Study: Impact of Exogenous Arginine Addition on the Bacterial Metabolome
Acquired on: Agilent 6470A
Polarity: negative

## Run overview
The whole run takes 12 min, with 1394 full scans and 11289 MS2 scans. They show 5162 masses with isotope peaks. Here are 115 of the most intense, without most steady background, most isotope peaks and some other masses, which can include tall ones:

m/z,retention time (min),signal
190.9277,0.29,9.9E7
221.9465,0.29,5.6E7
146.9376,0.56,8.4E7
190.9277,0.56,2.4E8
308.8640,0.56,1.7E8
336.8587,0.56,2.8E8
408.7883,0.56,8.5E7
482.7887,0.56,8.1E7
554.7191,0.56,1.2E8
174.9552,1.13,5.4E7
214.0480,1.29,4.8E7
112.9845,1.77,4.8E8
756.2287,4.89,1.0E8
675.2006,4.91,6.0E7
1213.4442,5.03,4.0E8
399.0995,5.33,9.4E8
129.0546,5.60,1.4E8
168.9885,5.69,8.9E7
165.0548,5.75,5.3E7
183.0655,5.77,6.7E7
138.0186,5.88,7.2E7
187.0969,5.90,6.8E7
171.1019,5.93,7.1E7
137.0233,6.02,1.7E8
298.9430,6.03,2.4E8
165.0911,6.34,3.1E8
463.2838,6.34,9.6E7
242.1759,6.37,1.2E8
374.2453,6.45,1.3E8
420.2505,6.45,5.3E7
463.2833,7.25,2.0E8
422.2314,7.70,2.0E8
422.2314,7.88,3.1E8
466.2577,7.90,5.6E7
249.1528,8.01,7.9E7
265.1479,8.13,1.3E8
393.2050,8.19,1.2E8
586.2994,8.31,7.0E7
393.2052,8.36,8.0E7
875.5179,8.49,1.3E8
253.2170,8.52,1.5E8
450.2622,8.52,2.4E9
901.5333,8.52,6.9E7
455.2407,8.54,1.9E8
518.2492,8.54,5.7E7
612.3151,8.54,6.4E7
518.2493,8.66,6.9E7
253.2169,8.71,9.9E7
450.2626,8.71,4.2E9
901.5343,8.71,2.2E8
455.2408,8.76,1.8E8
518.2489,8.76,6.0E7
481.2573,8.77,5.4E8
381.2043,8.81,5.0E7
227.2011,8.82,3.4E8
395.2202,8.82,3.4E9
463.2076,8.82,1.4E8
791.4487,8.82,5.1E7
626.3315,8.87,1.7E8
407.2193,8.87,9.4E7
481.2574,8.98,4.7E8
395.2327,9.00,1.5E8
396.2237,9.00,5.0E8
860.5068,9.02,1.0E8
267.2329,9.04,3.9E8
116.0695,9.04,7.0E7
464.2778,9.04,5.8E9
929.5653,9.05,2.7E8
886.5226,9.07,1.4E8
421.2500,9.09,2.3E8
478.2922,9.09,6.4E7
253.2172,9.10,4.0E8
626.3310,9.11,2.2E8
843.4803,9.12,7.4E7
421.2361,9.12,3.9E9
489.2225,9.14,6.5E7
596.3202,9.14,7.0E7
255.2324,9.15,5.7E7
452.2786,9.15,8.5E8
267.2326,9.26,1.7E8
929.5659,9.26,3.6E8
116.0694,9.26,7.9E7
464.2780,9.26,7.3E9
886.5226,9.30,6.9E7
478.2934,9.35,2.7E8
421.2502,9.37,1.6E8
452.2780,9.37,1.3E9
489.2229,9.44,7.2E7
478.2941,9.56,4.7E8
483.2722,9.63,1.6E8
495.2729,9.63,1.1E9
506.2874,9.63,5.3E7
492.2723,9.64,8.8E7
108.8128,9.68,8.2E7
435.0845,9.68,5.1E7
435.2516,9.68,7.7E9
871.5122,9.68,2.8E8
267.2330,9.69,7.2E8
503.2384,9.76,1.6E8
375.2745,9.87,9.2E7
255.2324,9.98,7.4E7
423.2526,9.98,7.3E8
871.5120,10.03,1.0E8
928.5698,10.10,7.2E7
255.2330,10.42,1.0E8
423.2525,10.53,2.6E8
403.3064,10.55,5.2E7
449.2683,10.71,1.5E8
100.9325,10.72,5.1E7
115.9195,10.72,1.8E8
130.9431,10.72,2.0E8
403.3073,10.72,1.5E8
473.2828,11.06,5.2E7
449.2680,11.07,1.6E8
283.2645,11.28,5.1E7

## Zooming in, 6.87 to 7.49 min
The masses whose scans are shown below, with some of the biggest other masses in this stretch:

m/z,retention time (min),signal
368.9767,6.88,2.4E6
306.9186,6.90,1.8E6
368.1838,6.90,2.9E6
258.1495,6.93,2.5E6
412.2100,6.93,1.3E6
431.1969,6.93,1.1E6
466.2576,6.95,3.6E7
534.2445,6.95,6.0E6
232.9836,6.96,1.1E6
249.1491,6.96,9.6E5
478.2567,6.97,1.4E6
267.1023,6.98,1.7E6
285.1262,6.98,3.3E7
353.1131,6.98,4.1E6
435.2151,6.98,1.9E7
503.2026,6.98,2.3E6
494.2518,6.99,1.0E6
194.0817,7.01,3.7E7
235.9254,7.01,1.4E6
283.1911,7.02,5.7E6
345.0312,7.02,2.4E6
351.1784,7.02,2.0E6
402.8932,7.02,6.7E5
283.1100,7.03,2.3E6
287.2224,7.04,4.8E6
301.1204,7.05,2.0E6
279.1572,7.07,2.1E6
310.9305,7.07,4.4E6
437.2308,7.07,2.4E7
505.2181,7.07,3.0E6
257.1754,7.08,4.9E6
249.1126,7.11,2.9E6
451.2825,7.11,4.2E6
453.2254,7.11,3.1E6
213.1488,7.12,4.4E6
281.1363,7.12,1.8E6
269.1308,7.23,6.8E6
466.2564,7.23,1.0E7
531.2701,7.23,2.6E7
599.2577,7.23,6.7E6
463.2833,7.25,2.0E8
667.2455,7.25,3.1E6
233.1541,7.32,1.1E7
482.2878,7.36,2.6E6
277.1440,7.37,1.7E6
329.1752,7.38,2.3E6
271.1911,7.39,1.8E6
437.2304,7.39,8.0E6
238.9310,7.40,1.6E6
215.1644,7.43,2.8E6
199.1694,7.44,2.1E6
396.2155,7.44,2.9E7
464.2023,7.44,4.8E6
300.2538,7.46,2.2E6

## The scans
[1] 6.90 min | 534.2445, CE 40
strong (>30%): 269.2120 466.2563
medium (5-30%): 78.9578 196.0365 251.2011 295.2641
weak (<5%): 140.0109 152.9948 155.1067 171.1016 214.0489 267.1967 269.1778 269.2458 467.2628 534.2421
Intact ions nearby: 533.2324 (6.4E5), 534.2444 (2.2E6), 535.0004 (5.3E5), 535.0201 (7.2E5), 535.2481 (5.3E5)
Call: Likely the lipid PE 16:0 (C21H42NO8P, [M-H+HCOONa]-). This ion alone may not settle the call. Confidence 0.83.
Peaks: 78.9578 O3P-; 155.1067 C9H15O2-; 171.1016 C9H15O3-; 251.2011 C16H27O2-; 269.2120 C16H29O3-; 295.2641 C19H35O2-; 466.2563 C21H41NO8P- (CHNaO2 lost); 534.2421 C22H42NNaO10P- (precursor)

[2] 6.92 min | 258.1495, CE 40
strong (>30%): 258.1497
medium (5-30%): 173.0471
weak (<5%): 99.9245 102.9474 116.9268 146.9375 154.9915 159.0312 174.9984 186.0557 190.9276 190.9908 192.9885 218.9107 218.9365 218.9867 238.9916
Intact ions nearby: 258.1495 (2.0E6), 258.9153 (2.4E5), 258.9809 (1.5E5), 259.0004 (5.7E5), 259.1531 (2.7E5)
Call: [M-H]- of C16H21NO2; a weak lead is 2-heptyl-3-hydroxy-4(1H)-Quinolone, CCCCCCCc1nc2ccccc2c(O)c1O or something close to it. Confidence 0.58. Class: Quinolines and derivatives.
Structure candidates for C16H21NO2 [M-H]-, most likely first: 2-heptyl-3-hydroxy-4(1H)-Quinolone, CCCCCCCc1nc2ccccc2c(O)c1O 18%; 2-heptyl-1-oxidoquinolin-1-ium-3-ol, CCCCCCCc1c(O)cc2ccccc2[n+]1[O-] 7%; something else 75%
Peaks: 159.0312 C9H5NO2-•; 173.0471 C10H7NO2-•; 186.0557 C11H8NO2- (C5H12 lost); 258.1497 C16H20NO2- (precursor)

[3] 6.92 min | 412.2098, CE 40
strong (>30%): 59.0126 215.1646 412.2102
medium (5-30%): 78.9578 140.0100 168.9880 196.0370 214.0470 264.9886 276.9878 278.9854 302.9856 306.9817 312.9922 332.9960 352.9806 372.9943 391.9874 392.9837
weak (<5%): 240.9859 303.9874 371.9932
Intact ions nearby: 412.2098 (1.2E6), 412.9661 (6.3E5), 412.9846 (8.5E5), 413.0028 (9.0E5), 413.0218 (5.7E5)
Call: Likely formula C17H36NO8P ([M-H]-, ion C17H35NO8P-). Confidence 0.93.
Peaks: 59.0126 C2H3O2-; 78.9578 O3P-; 140.0100 C2H7NO4P-; 196.0370 C5H11NO5P-; 214.0470 C5H13NO6P- (C12H22O2 lost); 215.1646 C12H23O3- (C5H12NO5P lost); 412.2102 C17H35NO8P- (precursor)

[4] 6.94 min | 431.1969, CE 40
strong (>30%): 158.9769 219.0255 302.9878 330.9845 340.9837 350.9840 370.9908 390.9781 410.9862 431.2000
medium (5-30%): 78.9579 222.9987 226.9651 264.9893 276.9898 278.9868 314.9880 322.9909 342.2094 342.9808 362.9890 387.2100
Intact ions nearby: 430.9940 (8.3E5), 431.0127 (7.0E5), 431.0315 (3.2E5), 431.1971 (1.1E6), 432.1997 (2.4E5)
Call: Ion formula C18H37ClO7P-; adduct and structure open. This ion alone may not settle the call. Some main peaks are unassigned, so the spectrum may be mixed. The spectrum may be mixed.

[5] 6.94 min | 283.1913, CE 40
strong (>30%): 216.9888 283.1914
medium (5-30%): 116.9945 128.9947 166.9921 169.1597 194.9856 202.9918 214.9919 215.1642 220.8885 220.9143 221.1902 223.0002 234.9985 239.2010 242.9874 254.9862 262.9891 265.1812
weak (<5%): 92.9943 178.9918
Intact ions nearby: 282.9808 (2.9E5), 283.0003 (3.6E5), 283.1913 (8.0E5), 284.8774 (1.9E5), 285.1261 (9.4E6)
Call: Likely formula C16H28O4 ([M-H]-, ion C16H27O4-). The spectrum may be mixed.

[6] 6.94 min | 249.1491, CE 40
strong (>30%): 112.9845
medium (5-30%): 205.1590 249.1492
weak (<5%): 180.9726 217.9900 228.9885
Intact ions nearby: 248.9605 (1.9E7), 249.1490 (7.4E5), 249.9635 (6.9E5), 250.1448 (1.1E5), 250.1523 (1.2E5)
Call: Ion formula probably C15H21O3-. This ion alone may not settle the call. Some main peaks are unassigned, so the spectrum may be mixed. The spectrum may be mixed.

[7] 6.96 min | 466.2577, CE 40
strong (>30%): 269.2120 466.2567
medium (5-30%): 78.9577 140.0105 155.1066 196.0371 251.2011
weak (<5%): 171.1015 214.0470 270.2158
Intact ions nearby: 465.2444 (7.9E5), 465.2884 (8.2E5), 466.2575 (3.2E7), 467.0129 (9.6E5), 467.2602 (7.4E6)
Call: Comes out with scan 1, and the two masses fit one molecule, C21H42NO8P, as [M-H+HCOONa]- there and [M-H]- here. So this ion is probably C21H41NO8P-.
Peaks: 78.9577 O3P-; 140.0105 C2H7NO4P-; 155.1066 C9H15O2-; 171.1015 C9H15O3-; 196.0371 C5H11NO5P-; 251.2011 C16H27O2-; 269.2120 C16H29O3- (C5H12NO5P lost); 466.2567 C21H41NO8P- (precursor)

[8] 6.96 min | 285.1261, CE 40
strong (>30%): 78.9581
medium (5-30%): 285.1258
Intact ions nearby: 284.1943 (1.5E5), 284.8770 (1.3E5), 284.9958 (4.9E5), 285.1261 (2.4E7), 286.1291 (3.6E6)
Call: Likely formula C14H23O4P ([M-H]-, ion C14H22O4P-). This scan alone may not settle the call. Confidence 0.71.
Structure candidates for C14H23O4P [M-H]-, most likely first: (4-octylphenyl) dihydrogen phosphate, CCCCCCCCc1ccc(OP(=O)(O)O)cc1 7%; (2,4-ditert-butylphenyl) dihydrogen phosphate, CC(C)(C)c1ccc(OP(=O)(O)O)c(C(C)(C)C)c1 5%; something else 88%
Peaks: 78.9581 O3P-; 285.1258 C14H22O4P- (precursor)

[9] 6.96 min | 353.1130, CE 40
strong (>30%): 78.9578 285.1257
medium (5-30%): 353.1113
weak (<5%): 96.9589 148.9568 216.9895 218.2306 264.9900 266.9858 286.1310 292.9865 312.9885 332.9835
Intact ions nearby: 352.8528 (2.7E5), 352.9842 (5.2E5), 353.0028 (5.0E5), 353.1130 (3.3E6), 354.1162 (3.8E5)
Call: Appears at about the same time as scan 8, and together they fit one molecule, C14H23O4P, as [M-H]- there and [M-H+HCOONa]- here. That would make the ion C15H23NaO6P-.
Peaks: 78.9578 O3P-; 285.1257 C14H22O4P- (CHNaO2 lost); 353.1113 C15H23NaO6P- (precursor)

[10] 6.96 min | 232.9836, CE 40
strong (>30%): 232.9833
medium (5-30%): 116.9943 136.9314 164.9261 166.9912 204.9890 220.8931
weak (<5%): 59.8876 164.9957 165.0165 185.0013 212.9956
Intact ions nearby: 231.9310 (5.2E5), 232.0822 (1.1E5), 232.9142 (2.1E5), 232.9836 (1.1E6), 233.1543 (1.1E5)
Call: Ion formula probably C7F7O-.

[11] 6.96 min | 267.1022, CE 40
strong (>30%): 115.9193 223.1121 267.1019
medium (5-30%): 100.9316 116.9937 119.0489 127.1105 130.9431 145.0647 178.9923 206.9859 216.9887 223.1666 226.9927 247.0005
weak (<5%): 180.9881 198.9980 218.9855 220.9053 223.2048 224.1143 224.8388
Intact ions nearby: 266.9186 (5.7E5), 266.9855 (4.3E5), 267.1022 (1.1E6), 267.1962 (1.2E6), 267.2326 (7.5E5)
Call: Likely formula C17H16O3 ([M-H]-, ion C17H15O3-). Confidence 0.83. The spectrum may be mixed.
Peaks: 119.0489 C8H7O- (C9H8O2 lost); 145.0647 C10H9O- (C7H6O2 lost); 223.1121 C16H15O- (CO2 lost); 267.1019 C17H15O3- (precursor)

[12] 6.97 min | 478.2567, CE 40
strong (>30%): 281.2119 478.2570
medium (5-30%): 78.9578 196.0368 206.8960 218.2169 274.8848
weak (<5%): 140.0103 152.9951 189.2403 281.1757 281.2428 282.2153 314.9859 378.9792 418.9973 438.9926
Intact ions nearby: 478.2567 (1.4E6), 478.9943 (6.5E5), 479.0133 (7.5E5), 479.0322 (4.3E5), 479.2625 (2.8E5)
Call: Likely the lipid PE 17:1 (C22H42NO8P, [M-H]-). Confidence 0.86.
Peaks: 78.9578 O3P-; 140.0103 C2H7NO4P-; 196.0368 C5H11NO5P-; 281.2119 C17H29O3- (C5H12NO5P lost); 478.2570 C22H41NO8P- (precursor)

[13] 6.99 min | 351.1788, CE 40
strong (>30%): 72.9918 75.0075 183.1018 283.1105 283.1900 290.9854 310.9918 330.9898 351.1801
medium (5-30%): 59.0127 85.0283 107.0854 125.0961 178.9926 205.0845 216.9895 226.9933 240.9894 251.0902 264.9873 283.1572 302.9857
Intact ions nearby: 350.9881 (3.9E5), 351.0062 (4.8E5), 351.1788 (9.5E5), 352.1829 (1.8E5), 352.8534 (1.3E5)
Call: Appears at about the same time as scan 5, and the two masses fit one molecule, C16H28O4, as [M-H]- there and [M-H+HCOONa]- here. From this scan alone: Tentative formulas, best first: C19H27O6- 0.20. The spectrum may be mixed.

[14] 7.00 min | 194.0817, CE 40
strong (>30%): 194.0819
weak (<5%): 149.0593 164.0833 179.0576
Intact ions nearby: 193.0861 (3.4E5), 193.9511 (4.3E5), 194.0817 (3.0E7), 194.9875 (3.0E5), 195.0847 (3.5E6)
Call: Likely formula C10H13NO3 ([M-H]-, ion C10H12NO3-). Confidence 0.99.
Structure candidates for C10H13NO3 [M-H]-, most likely first: 2-tert-butyl-4-nitrophenol, CC(C)(C)c1cc([N+](=O)[O-])ccc1O 15%; something else 85%
Peaks: 149.0593 C9H9O2- (CH3NO lost); 179.0576 C9H9NO3-•; 194.0819 C10H12NO3- (precursor)

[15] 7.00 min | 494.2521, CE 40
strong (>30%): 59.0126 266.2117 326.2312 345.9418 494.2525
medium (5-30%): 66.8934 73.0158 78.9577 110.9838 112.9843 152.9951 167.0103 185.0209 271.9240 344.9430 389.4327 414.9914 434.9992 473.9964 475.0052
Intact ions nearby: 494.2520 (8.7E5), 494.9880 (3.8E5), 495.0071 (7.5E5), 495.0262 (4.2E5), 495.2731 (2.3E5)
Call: Tentative formulas, best first: C22H41NO9P- 0.73. If right, neutral C22H42NO9P, [M-H]-. Under C22H41NO9P-: fragments: 326.2312 C18H32NO4-, 266.2117 C16H28NO2-, 185.0209 C4H10O6P-, 167.0103 C4H8O5P-, 152.9951 C3H6O5P-, 110.9838 CH4O4P-, 78.9577 O3P-, 59.0126 C2H3O2-.

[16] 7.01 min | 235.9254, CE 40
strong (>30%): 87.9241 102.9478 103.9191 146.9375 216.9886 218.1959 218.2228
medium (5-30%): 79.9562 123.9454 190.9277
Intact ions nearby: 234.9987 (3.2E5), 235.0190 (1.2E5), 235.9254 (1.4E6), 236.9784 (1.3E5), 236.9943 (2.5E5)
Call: Likely inorganic or metal-containing ion. Confidence 0.80.

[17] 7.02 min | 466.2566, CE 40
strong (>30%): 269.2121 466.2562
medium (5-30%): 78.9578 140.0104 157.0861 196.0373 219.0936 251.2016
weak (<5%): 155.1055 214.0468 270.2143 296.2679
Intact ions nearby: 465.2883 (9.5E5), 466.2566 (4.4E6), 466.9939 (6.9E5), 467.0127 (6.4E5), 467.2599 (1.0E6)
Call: Elutes with scan 1, and the two masses fit one molecule, C21H42NO8P, as [M-H+HCOONa]- there and [M-H]- here. That would make the ion C21H41NO8P-.
Peaks: 78.9578 O3P-; 140.0104 C2H7NO4P-; 157.0861 C8H13O3-; 196.0373 C5H11NO5P-; 251.2016 C16H27O2-; 269.2121 C16H29O3- (C5H12NO5P lost); 466.2562 C21H41NO8P- (precursor)

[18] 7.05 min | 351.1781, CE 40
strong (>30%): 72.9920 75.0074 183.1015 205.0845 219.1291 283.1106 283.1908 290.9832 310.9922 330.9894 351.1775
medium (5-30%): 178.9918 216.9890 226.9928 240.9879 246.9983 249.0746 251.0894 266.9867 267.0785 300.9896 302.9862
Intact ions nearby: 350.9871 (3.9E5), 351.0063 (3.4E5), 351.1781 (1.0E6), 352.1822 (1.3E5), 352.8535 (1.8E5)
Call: Comes out with scan 5, and the two masses fit one molecule, C16H28O4, as [M-H]- there and [M-H+HCOONa]- here. The ion is then C17H28NaO6-.

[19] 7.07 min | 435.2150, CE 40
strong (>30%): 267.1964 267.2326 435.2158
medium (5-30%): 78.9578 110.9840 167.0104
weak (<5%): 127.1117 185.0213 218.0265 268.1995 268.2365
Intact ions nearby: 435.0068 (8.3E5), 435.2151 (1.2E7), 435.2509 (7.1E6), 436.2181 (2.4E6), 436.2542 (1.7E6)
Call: Tentative formulas, best first: C20H36O8P- 0.86. If right, neutral C20H37O8P, [M-H]-. Under C20H36O8P-: fragments: 267.2326 C17H31O2-, 267.1964 C16H27O3-, 185.0213 C4H10O6P-, 167.0104 C4H8O5P-, 110.9840 CH4O4P-, 78.9578 O3P-.

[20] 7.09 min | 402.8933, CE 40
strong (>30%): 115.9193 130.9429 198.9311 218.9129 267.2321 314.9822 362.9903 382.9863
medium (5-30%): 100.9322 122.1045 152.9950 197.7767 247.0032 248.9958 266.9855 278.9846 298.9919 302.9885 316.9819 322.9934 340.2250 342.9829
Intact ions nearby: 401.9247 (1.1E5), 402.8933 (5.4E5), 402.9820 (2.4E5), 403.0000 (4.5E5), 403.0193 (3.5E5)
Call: Likely inorganic or metal-containing ion. Confidence 0.80. The spectrum may be mixed.

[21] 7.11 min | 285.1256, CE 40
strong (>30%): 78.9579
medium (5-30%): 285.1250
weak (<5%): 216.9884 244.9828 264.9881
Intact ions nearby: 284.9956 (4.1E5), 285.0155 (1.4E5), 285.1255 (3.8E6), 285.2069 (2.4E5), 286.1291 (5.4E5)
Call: Likely formula C14H23O4P ([M-H]-, ion C14H22O4P-). Confidence 0.77.
Structure candidates for C14H23O4P [M-H]-, most likely first: (4-octylphenyl) dihydrogen phosphate, CCCCCCCCc1ccc(OP(=O)(O)O)cc1 9%; (2,4-ditert-butylphenyl) dihydrogen phosphate, CC(C)(C)c1ccc(OP(=O)(O)O)c(C(C)(C)C)c1 7%; something else 84%
Peaks: 78.9579 O3P-; 285.1250 C14H22O4P- (precursor)

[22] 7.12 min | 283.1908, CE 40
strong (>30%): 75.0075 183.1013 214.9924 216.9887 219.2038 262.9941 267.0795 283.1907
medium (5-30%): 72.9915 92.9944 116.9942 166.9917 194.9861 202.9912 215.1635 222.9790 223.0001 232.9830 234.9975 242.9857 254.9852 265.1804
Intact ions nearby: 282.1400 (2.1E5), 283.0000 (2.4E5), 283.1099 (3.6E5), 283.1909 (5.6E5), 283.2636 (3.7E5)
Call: Likely formula C16H28O4 ([M-H]-, ion C16H27O4-). The spectrum may be mixed.

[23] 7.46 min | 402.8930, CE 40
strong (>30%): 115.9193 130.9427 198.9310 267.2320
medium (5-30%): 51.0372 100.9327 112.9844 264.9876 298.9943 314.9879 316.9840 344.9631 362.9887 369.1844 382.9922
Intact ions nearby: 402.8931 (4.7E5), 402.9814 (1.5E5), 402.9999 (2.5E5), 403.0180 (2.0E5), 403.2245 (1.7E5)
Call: Likely inorganic or metal-containing ion. Confidence 0.80. The spectrum may be mixed.

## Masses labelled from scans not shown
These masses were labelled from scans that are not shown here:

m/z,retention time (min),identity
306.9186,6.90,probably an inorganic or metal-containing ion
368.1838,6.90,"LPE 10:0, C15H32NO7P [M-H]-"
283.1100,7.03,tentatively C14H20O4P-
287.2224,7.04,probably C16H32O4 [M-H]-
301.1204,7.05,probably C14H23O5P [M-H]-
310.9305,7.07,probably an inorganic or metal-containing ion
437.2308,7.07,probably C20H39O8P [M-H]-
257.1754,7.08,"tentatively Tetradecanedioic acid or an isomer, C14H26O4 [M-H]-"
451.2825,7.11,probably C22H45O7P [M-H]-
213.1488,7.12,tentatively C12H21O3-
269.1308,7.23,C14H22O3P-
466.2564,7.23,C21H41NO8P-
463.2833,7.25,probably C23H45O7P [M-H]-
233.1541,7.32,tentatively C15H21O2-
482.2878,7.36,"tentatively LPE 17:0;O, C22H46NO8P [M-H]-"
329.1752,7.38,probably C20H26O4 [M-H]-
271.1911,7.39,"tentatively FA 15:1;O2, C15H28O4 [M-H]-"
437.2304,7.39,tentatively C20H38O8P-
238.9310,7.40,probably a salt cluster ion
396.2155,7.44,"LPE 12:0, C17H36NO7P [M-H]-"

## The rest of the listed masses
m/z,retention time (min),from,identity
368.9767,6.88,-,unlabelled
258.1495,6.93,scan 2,"tentatively 2-heptyl-3-hydroxy-4(1H)-Quinolone or an isomer, C16H21NO2 [M-H]-"
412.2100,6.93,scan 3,probably C17H36NO8P [M-H]-
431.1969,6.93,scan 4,probably C18H37ClO7P- (the spectrum may be mixed)
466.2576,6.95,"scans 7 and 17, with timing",probably [M-H]- of the molecule that gives 534.2445 (likely PE 16:0)
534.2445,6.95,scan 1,"likely PE 16:0, C21H42NO8P [M-H+HCOONa]-"
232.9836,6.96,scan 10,tentatively C7F7O-
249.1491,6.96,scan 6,tentatively C15H21O3- (the spectrum may be mixed)
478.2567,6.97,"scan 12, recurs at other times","likely PE 17:1, C22H42NO8P [M-H]- (perhaps background, or a peak's tail)"
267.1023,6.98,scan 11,probably C17H16O3 [M-H]- (the spectrum may be mixed)
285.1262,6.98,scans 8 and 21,probably C14H23O4P [M-H]-
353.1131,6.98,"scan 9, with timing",probably [M-H+HCOONa]- of the molecule that gives 285.1262 (C14H23O4P)
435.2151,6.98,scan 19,unlabelled
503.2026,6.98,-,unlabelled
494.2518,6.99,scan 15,unlabelled
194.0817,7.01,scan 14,probably C10H13NO3 [M-H]-
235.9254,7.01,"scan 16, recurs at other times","probably an inorganic or metal-containing ion (perhaps background, or a peak's tail)"
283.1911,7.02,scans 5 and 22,probably C16H28O4 [M-H]- (the spectrum may be mixed)
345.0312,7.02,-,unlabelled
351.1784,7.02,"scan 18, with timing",probably [M-H+HCOONa]- of the molecule that gives 283.1911 (C16H28O4)
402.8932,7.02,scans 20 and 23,probably an inorganic or metal-containing ion
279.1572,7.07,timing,probably [M+Na-2H]- of the molecule that gives 257.1754 (tentatively Tetradecanedioic acid or an isomer)
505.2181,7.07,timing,probably [M-H+HCOONa]- of the molecule that gives 437.2308 (C20H39O8P)
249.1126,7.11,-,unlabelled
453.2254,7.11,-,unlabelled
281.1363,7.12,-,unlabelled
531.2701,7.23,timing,probably [M-H+HCOONa]- of the molecule that gives 463.2833 (C23H45O7P)
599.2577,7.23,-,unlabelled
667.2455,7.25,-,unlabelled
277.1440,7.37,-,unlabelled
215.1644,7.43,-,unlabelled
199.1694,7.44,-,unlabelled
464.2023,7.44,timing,probably [M-H+HCOONa]- of the molecule that gives 396.2155 (LPE 12:0)
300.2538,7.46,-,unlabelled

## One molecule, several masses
- At 6.95 min, 2 masses probably come from one molecule, likely PE 16:0 (C21H42NO8P): 534.2445 [M-H+HCOONa]- and 466.2576 [M-H]-.
- At 6.98 min, 2 masses probably come from one molecule, C14H23O4P: 285.1262 [M-H]- and 353.1131 [M-H+HCOONa]-.
- At 7.02 min, 2 masses probably come from one molecule, C16H28O4: 283.1911 [M-H]- and 351.1784 [M-H+HCOONa]-.
- At 7.07 min, 2 masses probably come from one molecule, C20H39O8P: 437.2308 [M-H]- and 505.2181 [M-H+HCOONa]-.
- At 7.08 min, 2 masses probably come from one molecule, tentatively Tetradecanedioic acid or an isomer (C14H26O4): 257.1754 [M-H]- and 279.1572 [M+Na-2H]-.
- At 7.25 min, 2 masses probably come from one molecule, C23H45O7P: 463.2833 [M-H]- and 531.2701 [M-H+HCOONa]-.
- At 7.44 min, 2 masses probably come from one molecule, LPE 12:0 (C17H36NO7P): 396.2155 [M-H]- and 464.2023 [M-H+HCOONa]-.